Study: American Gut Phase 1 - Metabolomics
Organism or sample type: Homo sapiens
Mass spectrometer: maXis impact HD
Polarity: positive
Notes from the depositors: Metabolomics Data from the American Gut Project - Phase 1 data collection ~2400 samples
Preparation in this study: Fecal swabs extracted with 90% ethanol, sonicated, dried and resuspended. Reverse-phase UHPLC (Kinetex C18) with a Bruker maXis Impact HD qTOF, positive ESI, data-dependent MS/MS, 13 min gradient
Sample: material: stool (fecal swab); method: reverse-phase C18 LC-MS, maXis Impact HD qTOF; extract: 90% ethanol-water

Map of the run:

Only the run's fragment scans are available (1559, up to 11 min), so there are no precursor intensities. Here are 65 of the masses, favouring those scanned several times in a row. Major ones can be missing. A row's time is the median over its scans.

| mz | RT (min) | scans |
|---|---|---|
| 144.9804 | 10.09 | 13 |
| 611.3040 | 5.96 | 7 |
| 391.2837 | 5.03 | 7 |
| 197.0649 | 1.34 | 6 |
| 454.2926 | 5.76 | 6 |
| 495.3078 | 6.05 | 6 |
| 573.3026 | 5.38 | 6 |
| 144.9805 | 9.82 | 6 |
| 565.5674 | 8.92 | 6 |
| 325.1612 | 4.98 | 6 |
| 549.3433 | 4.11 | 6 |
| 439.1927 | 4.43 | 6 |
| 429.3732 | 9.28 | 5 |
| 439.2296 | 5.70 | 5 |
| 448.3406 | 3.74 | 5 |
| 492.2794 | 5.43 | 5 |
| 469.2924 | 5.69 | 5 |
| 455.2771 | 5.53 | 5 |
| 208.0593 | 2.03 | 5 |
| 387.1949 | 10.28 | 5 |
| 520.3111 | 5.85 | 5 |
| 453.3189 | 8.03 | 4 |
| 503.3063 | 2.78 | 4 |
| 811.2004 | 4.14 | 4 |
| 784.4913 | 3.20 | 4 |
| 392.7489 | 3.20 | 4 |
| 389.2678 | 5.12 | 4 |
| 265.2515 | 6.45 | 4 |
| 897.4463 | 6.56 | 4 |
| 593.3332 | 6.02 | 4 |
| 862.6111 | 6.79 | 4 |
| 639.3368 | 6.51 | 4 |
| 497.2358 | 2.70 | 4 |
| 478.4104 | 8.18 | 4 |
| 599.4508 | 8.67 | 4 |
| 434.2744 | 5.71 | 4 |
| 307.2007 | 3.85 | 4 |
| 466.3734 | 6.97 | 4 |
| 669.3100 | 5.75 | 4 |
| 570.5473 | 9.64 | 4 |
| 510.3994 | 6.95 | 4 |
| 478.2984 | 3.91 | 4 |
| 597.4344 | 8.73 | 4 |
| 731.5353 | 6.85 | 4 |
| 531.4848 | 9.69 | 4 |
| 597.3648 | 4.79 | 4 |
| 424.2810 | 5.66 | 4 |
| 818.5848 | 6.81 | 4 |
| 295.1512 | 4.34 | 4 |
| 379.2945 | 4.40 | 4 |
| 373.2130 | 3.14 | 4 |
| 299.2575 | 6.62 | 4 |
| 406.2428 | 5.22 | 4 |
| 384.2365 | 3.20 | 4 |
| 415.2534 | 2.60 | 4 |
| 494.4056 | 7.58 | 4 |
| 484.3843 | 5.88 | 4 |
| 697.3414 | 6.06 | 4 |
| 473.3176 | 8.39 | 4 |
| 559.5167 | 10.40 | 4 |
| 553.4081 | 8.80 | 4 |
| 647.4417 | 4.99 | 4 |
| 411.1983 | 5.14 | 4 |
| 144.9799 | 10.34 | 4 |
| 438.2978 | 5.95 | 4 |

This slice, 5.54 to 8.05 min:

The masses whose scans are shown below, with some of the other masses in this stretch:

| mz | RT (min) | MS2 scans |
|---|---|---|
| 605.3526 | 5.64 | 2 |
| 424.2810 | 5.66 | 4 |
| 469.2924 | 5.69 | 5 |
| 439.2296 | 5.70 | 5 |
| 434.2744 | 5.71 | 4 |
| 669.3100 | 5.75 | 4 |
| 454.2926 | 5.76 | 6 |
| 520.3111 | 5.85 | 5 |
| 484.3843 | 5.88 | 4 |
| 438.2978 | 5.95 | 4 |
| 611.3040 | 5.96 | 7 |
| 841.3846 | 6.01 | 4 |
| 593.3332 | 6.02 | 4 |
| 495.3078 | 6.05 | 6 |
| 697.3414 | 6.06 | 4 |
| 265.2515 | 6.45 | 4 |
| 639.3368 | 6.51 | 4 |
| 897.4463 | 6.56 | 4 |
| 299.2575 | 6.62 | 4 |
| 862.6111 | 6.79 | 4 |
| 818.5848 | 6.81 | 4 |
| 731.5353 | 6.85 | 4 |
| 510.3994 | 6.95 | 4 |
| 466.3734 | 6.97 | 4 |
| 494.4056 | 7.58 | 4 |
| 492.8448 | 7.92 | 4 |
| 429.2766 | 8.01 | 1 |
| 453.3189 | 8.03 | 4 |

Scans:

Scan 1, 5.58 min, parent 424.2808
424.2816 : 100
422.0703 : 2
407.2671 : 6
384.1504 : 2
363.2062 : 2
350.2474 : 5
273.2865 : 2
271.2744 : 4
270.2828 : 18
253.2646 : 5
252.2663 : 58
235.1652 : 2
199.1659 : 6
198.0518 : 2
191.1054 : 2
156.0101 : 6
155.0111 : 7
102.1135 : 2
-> Best ion formula, uncertain: C20H43NO6P+.

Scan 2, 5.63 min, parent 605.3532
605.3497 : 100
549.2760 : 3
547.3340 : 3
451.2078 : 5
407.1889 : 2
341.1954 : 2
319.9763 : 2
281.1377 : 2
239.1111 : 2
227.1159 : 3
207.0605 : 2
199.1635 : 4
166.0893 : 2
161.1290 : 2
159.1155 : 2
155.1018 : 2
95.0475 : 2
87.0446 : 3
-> Best ion formula, uncertain: C28H54NaO12+. This scan alone may not settle the call.

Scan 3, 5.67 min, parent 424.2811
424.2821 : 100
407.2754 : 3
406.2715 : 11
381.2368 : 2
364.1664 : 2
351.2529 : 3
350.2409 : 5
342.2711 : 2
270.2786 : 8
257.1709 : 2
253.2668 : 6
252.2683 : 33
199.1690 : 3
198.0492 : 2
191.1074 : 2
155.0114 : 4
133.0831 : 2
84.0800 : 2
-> A weak lead: LPE O-15:1, C20H42NO6P, [M+H]+. This scan alone may not settle the call. (p = 0.69).
Peak assignments:
424.2821 = C20H43NO6P+ precursor
406.2715 = C20H41NO5P+ (loss of H2O)
270.2786 = C17H36NO+ (loss of C3H7O5P)
252.2683 = C17H34N+ (loss of C3H9O6P)
199.1690 = C12H23O2+
191.1074 = C12H15O2+
84.0800 = C5H10N+

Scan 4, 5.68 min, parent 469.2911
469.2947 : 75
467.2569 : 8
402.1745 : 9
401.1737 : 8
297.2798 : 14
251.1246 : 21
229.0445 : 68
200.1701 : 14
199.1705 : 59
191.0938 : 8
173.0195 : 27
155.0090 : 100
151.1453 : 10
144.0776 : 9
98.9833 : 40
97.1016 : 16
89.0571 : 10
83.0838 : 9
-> Ion formula C22H46O8P+; adduct and structure open. This scan alone may not settle the call.

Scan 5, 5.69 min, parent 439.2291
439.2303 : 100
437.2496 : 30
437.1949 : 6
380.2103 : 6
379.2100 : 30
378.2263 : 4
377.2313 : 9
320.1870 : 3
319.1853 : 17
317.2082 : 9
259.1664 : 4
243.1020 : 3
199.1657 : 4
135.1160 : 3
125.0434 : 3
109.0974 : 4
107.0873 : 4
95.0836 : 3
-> Best ion formula, uncertain: C21H36NaO8+. This scan alone may not settle the call. (p = 0.82).
Peak assignments:
439.2303 = C21H36NaO8+ precursor
377.2313 = C20H34NaO5+ (loss of CH2O3)
319.1853 = C17H28NaO4+ (loss of C4H8O4)
317.2082 = C18H30NaO3+ (loss of C3H6O5)
259.1664 = C15H24NaO2+ (loss of C6H12O6)
135.1160 = C10H15+
125.0434 = C3H9O5+

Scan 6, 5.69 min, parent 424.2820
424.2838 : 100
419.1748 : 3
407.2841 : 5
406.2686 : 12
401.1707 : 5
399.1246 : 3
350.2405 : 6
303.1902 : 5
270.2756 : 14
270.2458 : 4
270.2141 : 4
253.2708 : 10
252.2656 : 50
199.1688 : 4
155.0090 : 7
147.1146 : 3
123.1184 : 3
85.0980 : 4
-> Best ion formula, uncertain: C20H43NO6P+.

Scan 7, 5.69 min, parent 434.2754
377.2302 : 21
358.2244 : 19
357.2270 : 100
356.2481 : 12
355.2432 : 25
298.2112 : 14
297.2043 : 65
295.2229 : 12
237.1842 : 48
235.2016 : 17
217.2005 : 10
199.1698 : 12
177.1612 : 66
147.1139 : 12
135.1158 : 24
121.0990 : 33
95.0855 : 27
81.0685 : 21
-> Ion C21H40NO8+, likely [M+NH4]+ of C21H36O8; structure open. This scan alone may not settle the call. (p = 0.76).
Peak assignments:
357.2270 = C19H33O6+ (loss of C2H7NO2)
297.2043 = C17H29O4+ (loss of C4H11NO4)
237.1842 = C15H25O2+ (loss of C6H15NO6)
199.1698 = C12H23O2+
135.1158 = C10H15+
95.0855 = C7H11+

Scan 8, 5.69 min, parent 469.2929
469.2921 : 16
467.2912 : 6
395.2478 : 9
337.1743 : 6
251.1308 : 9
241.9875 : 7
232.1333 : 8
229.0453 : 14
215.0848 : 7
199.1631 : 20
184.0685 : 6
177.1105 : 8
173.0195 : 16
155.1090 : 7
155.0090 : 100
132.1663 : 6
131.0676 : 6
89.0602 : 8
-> Ion formula C22H46O8P+; adduct and structure open. This scan alone may not settle the call.

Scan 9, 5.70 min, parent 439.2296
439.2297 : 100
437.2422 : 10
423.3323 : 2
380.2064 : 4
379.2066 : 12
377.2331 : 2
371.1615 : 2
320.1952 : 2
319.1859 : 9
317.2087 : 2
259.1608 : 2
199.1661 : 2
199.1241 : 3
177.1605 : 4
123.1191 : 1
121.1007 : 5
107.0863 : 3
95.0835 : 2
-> Comes out with scan 7, and together they fit one molecule, C21H36O8, as [M+NH4]+ there and [M+Na]+ here. The ion is then C21H36NaO8+.
Peak assignments:
439.2297 = C21H36NaO8+ precursor
379.2066 = C19H32NaO6+ (loss of C2H4O2)
319.1859 = C17H28NaO4+ (loss of C4H8O4)
121.1007 = C9H13+
107.0863 = C8H11+

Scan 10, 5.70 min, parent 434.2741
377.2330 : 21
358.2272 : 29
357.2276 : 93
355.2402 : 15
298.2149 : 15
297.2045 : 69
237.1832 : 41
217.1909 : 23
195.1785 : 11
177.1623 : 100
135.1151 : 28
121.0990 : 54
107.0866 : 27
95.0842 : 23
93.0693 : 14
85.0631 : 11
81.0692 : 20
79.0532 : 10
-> Ion formula C21H40NO8+; adduct and structure open. This scan alone may not settle the call.

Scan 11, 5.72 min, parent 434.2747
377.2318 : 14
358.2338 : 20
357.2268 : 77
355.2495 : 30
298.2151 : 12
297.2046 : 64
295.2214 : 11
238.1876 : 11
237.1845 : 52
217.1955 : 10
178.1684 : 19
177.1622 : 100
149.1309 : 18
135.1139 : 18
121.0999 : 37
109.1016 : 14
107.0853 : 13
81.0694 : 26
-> Ion C21H40NO8+, likely [M+NH4]+ of C21H36O8; structure open. (p = 0.97).
Chance of each structure for C21H36O8 [M+NH4]+:
[7-acetyloxy-4,4-bis(3-acetyloxypropyl)heptyl] acetate, CC(=O)OCCCC(CCCOC(C)=O)(CCCOC(C)=O)CCCOC(C)=O: 7%
[(2S,3S,4R)-2,3,4-triacetyloxytridecyl] acetate, CCCCCCCCCC(OC(C)=O)C(OC(C)=O)C(COC(C)=O)OC(C)=O: 5%
not listed: 88%
Peak assignments:
357.2268 = C19H33O6+ (loss of C2H7NO2)
298.2151 = C20H28NO+
297.2046 = C17H29O4+ (loss of C4H11NO4)
237.1845 = C15H25O2+ (loss of C6H15NO6)
217.1955 = C16H25+
109.1016 = C8H13+
107.0853 = C8H11+
81.0694 = C6H9+

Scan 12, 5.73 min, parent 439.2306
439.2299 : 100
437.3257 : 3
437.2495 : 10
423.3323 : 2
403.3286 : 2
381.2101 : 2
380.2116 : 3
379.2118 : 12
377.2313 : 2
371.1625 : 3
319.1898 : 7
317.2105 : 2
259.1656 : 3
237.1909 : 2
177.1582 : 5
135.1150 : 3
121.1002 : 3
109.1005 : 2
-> Comes out with scan 7, and the two masses fit one molecule, C21H36O8, as [M+NH4]+ there and [M+Na]+ here. The ion is then C21H36NaO8+.

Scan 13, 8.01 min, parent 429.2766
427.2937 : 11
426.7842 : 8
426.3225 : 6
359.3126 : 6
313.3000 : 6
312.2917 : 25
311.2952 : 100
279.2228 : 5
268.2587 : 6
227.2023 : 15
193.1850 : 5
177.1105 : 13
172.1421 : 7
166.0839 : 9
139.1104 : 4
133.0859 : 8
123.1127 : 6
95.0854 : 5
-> Fragments with one fitting formula: 133.0859 C6H13O3+, 95.0854 C7H11+.

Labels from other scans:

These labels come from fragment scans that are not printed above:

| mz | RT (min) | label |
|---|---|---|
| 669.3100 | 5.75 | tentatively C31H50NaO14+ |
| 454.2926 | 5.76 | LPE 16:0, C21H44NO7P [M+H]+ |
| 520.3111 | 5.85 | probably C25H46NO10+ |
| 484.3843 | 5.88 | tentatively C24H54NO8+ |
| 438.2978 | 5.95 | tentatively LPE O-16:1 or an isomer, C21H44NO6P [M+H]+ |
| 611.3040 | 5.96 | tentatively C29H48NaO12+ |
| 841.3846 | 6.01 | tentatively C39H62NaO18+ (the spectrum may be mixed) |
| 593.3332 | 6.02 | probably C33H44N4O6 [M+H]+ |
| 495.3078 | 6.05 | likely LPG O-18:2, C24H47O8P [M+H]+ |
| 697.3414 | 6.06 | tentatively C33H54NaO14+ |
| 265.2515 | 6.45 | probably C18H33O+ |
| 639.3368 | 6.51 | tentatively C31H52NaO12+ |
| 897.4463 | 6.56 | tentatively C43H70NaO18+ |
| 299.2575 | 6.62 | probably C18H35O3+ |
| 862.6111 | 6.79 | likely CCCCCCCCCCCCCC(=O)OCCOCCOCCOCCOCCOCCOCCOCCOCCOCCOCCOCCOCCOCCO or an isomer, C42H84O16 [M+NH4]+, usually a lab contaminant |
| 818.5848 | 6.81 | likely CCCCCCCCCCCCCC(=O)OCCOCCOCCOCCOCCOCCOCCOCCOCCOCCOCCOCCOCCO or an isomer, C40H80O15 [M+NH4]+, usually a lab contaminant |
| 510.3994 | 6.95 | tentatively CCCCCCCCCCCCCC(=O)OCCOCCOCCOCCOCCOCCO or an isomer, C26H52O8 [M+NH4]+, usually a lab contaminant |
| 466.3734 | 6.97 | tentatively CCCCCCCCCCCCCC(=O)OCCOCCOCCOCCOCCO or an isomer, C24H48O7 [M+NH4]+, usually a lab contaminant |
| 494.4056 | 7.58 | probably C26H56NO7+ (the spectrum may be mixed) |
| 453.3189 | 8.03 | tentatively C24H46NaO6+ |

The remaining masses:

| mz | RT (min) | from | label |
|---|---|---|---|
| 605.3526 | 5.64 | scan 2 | tentatively C28H54NaO12+ |
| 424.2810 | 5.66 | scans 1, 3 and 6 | tentatively LPE O-15:1, C20H42NO6P [M+H]+ |
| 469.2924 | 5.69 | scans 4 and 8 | probably C22H46O8P+ |
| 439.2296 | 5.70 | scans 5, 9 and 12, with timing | probably [M+Na]+ of the molecule that gives 434.2744 (C21H36O8) |
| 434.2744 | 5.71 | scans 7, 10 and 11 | probably C21H36O8 [M+NH4]+ |
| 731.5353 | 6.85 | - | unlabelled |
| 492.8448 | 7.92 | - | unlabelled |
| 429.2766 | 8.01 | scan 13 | unlabelled |

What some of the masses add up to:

- At 5.71 min, 2 masses probably come from one molecule, C21H36O8: 434.2744 [M+NH4]+ and 439.2296 [M+Na]+.